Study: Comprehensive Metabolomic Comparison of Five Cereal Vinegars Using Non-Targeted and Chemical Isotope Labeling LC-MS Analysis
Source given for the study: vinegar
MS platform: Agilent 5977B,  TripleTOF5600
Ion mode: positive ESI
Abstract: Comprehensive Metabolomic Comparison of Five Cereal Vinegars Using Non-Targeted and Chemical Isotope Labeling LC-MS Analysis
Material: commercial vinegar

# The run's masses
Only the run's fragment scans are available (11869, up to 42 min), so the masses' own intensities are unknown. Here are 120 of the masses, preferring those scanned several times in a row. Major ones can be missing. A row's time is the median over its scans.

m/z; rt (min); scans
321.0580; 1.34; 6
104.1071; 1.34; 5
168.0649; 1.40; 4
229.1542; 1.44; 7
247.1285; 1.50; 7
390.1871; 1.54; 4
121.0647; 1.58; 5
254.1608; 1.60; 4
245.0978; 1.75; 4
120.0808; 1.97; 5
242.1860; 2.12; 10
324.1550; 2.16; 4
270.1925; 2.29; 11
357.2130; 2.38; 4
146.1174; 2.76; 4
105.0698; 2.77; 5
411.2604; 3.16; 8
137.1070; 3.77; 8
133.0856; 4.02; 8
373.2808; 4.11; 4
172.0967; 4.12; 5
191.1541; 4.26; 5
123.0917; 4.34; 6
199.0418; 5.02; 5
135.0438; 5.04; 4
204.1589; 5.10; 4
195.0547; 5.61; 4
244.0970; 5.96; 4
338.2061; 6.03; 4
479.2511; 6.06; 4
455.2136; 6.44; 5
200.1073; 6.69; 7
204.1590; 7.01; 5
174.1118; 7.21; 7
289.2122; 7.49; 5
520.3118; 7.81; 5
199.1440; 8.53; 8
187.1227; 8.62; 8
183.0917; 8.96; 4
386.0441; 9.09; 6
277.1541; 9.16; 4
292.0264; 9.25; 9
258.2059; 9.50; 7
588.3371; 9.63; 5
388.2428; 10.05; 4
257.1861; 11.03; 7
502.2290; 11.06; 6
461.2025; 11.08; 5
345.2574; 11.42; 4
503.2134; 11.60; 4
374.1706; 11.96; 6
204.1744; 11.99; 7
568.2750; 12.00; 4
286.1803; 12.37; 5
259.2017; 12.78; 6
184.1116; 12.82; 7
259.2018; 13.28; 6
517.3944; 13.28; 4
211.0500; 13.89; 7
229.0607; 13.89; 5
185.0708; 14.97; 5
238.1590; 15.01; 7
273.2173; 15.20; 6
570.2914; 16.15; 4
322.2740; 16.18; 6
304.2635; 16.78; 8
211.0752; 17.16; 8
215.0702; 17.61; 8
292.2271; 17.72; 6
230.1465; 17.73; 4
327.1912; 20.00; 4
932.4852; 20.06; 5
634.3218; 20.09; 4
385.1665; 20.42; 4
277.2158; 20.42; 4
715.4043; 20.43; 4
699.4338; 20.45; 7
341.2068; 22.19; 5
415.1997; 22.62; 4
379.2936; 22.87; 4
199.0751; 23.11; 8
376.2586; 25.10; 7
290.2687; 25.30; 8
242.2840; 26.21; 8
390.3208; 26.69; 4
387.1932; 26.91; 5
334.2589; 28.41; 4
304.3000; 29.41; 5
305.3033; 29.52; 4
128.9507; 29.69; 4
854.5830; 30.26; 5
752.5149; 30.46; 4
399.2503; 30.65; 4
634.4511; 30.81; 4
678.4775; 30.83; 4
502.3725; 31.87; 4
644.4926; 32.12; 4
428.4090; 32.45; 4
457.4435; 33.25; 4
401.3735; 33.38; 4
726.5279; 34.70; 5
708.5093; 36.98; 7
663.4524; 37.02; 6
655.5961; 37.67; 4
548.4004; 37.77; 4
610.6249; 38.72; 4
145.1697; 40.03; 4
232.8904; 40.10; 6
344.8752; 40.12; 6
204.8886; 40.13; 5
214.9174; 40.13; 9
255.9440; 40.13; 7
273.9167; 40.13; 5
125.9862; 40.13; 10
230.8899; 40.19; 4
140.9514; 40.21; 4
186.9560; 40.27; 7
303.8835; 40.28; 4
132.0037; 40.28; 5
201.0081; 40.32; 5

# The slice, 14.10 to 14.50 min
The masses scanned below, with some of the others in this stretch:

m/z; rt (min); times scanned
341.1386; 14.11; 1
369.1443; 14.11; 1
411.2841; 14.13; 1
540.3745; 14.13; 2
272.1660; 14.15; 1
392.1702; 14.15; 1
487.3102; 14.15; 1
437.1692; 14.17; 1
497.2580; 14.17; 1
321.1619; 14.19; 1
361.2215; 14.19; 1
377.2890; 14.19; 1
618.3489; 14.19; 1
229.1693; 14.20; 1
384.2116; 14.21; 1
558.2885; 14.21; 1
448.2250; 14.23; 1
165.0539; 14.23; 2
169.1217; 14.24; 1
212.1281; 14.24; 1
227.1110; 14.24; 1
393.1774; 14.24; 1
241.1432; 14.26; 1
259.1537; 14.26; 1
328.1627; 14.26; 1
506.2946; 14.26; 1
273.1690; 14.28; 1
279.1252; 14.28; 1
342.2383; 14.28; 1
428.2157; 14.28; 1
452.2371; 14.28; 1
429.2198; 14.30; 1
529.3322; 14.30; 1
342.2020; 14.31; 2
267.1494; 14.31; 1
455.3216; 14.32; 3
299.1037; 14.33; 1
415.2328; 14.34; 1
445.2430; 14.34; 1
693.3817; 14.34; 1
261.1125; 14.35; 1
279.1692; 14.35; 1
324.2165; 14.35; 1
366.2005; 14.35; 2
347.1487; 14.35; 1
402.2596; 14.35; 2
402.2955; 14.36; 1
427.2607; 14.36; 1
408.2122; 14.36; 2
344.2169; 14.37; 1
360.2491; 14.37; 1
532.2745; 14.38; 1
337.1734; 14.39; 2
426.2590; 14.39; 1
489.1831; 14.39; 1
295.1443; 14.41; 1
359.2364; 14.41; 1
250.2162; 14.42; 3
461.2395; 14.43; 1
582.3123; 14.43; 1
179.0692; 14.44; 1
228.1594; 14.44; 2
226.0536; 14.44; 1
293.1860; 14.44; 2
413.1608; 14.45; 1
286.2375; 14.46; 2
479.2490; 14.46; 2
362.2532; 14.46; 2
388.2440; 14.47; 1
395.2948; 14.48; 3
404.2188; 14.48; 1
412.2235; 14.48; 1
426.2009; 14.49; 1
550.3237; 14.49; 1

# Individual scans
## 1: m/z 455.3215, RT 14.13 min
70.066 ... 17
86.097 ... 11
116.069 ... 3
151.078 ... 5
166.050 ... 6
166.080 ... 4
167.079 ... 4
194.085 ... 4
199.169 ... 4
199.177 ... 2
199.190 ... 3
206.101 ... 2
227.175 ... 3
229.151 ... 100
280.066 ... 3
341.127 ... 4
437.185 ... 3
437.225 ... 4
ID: Composition C23H43N4O5+; not identified further. A better scan would help confirm this. Much of the strong signal is not assigned to this ion.

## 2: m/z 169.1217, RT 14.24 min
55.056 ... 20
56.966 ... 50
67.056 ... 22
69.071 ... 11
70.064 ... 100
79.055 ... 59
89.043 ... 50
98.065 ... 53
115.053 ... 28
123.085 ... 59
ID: Fragments with one fitting formula: 79.055 C6H7+, 67.056 C5H7+.

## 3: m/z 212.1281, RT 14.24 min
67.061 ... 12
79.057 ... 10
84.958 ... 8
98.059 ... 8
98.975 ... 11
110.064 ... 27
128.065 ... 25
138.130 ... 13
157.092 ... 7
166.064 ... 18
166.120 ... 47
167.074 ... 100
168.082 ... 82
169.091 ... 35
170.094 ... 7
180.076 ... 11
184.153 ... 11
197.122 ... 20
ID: Tentative composition C11H18NO3+. Another ion of the same compound would help confirm this. Much of the strong signal is not assigned to this ion.

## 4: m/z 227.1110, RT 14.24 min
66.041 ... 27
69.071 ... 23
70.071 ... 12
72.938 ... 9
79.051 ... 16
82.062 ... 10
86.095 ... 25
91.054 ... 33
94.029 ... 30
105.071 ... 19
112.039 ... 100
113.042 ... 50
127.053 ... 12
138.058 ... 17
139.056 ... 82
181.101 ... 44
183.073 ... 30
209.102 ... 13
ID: Tentative composition C11H16NO4+. What was isolated is the M+1 isotope of that ion.

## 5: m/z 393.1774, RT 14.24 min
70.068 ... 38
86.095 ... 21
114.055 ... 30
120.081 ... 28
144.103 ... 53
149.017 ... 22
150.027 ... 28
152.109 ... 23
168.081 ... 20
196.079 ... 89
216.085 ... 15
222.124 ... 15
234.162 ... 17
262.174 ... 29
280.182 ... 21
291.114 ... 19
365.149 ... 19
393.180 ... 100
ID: Fragment formulas: 365.149 C19H20F3N2O2+, 152.109 C6H15FNO2+, 144.103 C7H14NO2+, 114.055 C5H8NO2+, 86.095 C5H12N+. Tentative composition C21H24F3N2O2+. Estimated probability 0.66.

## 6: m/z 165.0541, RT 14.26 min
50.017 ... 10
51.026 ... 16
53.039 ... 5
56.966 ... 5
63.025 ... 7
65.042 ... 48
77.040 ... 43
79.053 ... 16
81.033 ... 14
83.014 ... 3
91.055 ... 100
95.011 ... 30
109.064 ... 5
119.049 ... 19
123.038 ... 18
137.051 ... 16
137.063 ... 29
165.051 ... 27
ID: Composition C9H9O3+; not identified further. Estimated probability 1.00.

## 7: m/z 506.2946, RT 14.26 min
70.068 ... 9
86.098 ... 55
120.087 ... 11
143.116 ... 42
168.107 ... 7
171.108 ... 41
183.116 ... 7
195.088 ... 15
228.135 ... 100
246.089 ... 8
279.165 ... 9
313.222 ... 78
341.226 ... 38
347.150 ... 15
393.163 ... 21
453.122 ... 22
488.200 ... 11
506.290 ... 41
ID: Assigned product ions: 347.150 C19H23O6+, 313.222 C15H29N4O3+, 279.165 C10H23N4O5+, 228.135 C10H18N3O3+, 195.088 C8H11N4O2+, 183.116 C14H15+. C25H40N5O6+; most likely C25H39N5O6 as [M+H]+. No structure assigned. Estimated probability 0.94. Class: Polypeptides.

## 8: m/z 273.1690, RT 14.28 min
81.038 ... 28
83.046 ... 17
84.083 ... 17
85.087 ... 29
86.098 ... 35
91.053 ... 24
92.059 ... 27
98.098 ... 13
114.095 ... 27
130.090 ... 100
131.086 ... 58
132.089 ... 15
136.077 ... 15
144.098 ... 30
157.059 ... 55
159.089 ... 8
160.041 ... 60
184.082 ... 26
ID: Fragments with one fitting formula: 136.077 C8H10NO+, 131.086 C10H11+, 98.098 C6H12N+.

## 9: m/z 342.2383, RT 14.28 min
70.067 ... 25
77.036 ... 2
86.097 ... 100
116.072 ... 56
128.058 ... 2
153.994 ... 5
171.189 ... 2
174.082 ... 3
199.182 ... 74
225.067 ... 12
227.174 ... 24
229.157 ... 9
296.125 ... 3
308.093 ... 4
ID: Assigned product ions: 199.182 C11H23N2O+, 86.097 C5H12N+. Tentatively Ile-Ile-Pro, CCC(C)C(N)C(=O)NC(C(=O)N1CCCC1C(=O)O)C(C)CC or a related isomer (C17H31N3O4, [M+H]+). Estimated probability 0.52. Class: Carboxylic acids and derivatives.
Structure candidates for C17H31N3O4 [M+H]+, most likely first:
- 13% Ile-Ile-Pro, CCC(C)C(N)C(=O)NC(C(=O)N1CCCC1C(=O)O)C(C)CC
- 8% Ile-Leu-Pro, CCC(C)C(N)C(=O)NC(CC(C)C)C(=O)N1CCCC1C(=O)O
- 5% Leu-Ile-Pro, CCC(C)C(NC(=O)C(N)CC(C)C)C(=O)N1CCCC1C(=O)O
- 5% Leu-Leu-Pro, CC(C)CC(N)C(=O)NC(CC(C)C)C(=O)N1CCCC1C(=O)O
- 69% other

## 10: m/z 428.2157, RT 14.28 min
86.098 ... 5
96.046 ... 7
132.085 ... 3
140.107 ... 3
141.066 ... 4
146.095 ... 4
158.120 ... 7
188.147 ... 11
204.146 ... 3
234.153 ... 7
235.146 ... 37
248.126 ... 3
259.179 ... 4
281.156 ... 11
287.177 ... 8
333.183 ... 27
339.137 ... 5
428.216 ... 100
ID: Fragments with one fitting formula: 141.066 C6H9N2O2+, 96.046 C5H6NO+, 86.098 C5H12N+.

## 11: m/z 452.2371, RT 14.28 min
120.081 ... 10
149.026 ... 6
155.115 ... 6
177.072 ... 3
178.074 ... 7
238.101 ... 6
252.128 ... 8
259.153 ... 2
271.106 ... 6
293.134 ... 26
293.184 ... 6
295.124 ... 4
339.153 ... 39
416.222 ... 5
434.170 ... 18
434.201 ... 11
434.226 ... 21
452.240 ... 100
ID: Precursor loses H2O to 434.226. Fragments with one fitting formula: 120.081 C8H10N+. Possible markers: 120.081 (phenylalanine immonium).

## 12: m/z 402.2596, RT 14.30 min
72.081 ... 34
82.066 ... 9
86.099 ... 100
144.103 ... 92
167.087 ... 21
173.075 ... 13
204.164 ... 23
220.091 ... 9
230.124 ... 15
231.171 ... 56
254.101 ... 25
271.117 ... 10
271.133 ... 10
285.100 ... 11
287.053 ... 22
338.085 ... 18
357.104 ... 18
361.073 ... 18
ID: Fragments: 271.117 C13H19O6+, 231.171 C11H23N2O3+, 144.103 C7H14NO2+, 72.081 C4H10N+. Tentative composition C19H36N3O6+.

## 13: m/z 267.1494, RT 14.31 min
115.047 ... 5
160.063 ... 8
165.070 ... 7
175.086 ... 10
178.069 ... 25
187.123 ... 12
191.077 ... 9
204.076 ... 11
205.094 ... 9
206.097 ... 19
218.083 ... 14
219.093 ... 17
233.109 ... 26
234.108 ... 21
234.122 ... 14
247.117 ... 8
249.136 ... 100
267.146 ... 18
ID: Assigned product ions: 233.109 C16H13N2+, 219.093 C15H11N2+, 206.097 C15H12N+, 187.123 C12H15N2+. Tentative composition C17H19N2O+.

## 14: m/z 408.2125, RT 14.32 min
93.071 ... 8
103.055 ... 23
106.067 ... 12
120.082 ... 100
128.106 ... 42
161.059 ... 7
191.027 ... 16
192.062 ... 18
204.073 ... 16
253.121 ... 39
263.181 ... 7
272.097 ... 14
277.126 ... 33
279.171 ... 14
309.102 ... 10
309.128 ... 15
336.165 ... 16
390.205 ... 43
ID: Precursor loses H2O to 390.205, C5H7NO3 to 279.171. Fragments with one fitting formula: 103.055 C8H7+, 93.071 C7H9+.

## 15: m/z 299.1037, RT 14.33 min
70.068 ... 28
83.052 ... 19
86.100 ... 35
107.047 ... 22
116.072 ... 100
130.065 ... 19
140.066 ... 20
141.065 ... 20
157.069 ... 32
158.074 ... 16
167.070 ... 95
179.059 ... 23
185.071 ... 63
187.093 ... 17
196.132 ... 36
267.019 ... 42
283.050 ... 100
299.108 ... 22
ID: Fragments with one fitting formula: 130.065 C9H8N+. Possible markers: 130.065 (indole methylene).

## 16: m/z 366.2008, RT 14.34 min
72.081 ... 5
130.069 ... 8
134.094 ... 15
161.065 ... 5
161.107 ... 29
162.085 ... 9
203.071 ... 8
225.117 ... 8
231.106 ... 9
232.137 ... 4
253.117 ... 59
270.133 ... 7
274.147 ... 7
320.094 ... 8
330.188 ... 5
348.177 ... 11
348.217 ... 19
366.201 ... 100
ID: Fragments with one fitting formula: 161.107 C10H13N2+, 72.081 C4H10N+.

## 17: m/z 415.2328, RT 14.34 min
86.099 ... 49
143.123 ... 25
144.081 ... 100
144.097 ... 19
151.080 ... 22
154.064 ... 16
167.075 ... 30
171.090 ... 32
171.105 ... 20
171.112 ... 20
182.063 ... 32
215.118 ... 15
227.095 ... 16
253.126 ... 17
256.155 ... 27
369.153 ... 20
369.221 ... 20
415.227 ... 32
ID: Fragments with one fitting formula: 144.081 C10H10N+.

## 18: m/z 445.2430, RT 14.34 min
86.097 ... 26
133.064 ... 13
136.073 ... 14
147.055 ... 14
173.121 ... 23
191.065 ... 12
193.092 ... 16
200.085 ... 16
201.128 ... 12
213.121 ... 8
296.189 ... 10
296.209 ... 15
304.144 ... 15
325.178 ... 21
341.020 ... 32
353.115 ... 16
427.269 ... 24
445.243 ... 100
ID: Fragments with one fitting formula: 86.097 C5H12N+. Possible markers: 86.097 (leucine or isoleucine immonium).

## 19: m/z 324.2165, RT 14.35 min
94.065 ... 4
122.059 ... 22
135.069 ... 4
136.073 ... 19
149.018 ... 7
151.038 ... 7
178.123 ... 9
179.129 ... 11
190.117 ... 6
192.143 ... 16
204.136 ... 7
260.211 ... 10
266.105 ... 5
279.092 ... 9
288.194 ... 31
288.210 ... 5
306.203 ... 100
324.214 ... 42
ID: Tentative composition C18H30NO4+. Another ion of the same compound would help confirm this.

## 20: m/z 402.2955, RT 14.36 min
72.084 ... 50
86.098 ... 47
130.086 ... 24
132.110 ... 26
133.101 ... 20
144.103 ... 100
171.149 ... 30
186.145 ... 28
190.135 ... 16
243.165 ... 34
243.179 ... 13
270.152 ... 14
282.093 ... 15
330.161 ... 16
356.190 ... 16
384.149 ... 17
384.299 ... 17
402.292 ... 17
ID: Fragments with one fitting formula: 144.103 C7H14NO2+, 133.101 C10H13+, 86.098 C5H12N+. Possible markers: 86.098 (leucine or isoleucine immonium).

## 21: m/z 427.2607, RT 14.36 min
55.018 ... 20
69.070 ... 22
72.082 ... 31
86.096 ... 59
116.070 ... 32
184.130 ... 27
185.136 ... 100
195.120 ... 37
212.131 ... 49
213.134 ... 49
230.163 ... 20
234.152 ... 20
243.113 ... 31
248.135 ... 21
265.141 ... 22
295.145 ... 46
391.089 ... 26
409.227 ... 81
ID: Fragments with one fitting formula: 116.070 C5H10NO2+, 86.096 C5H12N+, 72.082 C4H10N+, 69.070 C5H9+, 55.018 C3H3O+. Possible markers: 86.096 (leucine or isoleucine immonium).

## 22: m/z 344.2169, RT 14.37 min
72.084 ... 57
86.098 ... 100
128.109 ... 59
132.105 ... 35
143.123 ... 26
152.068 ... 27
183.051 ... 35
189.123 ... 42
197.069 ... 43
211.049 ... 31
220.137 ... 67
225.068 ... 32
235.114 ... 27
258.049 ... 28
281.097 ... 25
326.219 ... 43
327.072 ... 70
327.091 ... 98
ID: Fragments with one fitting formula: 86.098 C5H12N+. Possible markers: 86.098 (leucine or isoleucine immonium).

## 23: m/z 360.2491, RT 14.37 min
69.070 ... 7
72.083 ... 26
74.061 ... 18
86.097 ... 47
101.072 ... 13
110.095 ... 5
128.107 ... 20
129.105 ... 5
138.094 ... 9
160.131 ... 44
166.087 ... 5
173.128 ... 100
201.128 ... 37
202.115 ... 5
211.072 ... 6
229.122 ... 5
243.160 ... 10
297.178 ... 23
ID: C17H34N3O5+; most likely C17H33N3O5 as [M+H]+. No structure assigned. Estimated probability 0.96. Class: Polypeptides.

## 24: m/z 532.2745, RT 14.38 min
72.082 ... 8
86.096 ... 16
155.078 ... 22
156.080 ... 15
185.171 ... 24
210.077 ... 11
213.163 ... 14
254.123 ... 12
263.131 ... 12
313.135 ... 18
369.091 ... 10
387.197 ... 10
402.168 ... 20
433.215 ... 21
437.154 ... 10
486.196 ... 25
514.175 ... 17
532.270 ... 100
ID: Fragments with one fitting formula: 86.096 C5H12N+. Possible markers: 86.096 (leucine or isoleucine immonium).

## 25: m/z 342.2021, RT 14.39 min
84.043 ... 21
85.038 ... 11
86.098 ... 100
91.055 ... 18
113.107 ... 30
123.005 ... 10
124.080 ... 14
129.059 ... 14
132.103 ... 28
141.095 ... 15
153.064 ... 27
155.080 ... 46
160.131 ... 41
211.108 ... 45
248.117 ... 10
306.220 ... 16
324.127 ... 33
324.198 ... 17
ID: Fragments with one fitting formula: 132.103 C6H14NO2+, 113.107 C6H13N2+, 91.055 C7H7+. Possible markers: 91.055 (benzyl or tropylium).

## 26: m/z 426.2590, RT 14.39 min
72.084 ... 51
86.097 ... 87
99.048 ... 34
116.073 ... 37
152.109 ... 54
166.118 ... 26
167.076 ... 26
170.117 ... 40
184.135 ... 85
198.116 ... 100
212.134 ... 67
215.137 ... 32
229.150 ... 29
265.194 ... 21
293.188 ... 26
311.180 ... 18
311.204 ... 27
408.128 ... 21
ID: Fragment formulas: 184.135 C10H18NO2+, 170.117 C9H16NO2+, 166.118 C5H16N3O3+, 86.097 C5H12N+. Tentative composition C21H36N3O6+. Estimated probability 0.57.
Structure candidates for C21H35N3O6 [M+H]+, most likely first:
- 11% CCCNC(=O)C1CCCOC1C(=O)NC(C(=O)N1CCCC1C(=O)O)C(C)CC
- 89% other

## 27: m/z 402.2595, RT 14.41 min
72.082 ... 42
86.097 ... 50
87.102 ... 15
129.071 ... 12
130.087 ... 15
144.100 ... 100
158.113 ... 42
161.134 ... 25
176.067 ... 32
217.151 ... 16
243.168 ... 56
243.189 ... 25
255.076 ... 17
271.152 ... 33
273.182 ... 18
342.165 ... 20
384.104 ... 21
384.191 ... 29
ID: Fragments with one fitting formula: 130.087 C6H12NO2+, 129.071 C10H9+, 86.097 C5H12N+. Possible markers: 86.097 (leucine or isoleucine immonium).

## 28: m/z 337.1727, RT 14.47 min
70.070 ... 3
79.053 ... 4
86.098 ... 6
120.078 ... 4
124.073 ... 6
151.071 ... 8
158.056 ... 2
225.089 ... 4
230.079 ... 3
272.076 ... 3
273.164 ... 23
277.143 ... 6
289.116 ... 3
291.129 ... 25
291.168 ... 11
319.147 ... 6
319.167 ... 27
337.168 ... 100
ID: Precursor loses CH2O2 to 291.168. Fragments with one fitting formula: 86.098 C5H12N+. Possible markers: 86.098 (leucine or isoleucine immonium).

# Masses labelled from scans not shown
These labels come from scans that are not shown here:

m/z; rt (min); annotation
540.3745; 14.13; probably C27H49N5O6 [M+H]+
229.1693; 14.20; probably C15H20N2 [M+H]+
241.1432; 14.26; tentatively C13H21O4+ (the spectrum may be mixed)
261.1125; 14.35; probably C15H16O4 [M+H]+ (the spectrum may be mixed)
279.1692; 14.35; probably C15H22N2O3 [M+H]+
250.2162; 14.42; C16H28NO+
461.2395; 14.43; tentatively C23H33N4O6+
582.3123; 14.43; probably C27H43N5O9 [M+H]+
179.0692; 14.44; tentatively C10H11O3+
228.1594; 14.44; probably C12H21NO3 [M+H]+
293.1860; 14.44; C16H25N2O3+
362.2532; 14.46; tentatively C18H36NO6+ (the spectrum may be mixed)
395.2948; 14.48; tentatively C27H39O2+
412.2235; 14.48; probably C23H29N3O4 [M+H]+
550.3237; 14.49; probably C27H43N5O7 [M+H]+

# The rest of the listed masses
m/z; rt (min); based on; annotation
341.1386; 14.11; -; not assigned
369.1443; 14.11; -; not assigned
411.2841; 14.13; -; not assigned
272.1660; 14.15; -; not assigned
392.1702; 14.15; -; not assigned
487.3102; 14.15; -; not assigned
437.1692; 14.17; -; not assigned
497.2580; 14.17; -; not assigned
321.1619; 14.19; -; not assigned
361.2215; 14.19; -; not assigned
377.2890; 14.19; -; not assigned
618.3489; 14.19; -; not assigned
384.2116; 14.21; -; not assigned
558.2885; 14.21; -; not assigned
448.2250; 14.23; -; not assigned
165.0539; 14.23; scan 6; C9H9O3+
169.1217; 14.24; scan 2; not assigned
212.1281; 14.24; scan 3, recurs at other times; tentatively C11H18NO3+ (the spectrum may be mixed) (perhaps background, or a peak's tail)
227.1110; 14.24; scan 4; perhaps an isotope peak of C11H16NO4+
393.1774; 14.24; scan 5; tentatively C21H24F3N2O2+
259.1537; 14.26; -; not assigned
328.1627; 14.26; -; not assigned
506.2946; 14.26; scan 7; probably C25H39N5O6 [M+H]+
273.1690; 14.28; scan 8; not assigned
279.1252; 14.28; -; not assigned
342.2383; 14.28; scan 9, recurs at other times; tentatively Ile-Ile-Pro or an isomer, C17H31N3O4 [M+H]+ (perhaps background, or a peak's tail)
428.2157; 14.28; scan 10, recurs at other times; not assigned (perhaps background, or a peak's tail)
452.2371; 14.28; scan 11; not assigned
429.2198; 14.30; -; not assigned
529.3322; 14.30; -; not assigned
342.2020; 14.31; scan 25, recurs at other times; not assigned (perhaps background, or a peak's tail)
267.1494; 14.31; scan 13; tentatively C17H19N2O+
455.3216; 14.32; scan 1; probably C23H43N4O5+ (the spectrum may be mixed)
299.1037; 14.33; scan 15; not assigned
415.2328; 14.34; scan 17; not assigned
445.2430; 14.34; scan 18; not assigned
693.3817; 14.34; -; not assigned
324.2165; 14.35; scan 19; tentatively C18H30NO4+
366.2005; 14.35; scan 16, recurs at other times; not assigned (perhaps background, or a peak's tail)
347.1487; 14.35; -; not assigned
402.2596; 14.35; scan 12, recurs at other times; tentatively C19H36N3O6+ (perhaps background, or a peak's tail)
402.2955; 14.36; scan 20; not assigned
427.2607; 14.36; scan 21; not assigned
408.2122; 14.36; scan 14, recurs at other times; not assigned (perhaps background, or a peak's tail)
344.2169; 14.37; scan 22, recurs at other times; not assigned (perhaps background, or a peak's tail)
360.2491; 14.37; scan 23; probably C17H33N3O5 [M+H]+
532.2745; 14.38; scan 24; not assigned
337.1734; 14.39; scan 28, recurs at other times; not assigned (perhaps background, or a peak's tail)
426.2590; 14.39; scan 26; tentatively C21H36N3O6+
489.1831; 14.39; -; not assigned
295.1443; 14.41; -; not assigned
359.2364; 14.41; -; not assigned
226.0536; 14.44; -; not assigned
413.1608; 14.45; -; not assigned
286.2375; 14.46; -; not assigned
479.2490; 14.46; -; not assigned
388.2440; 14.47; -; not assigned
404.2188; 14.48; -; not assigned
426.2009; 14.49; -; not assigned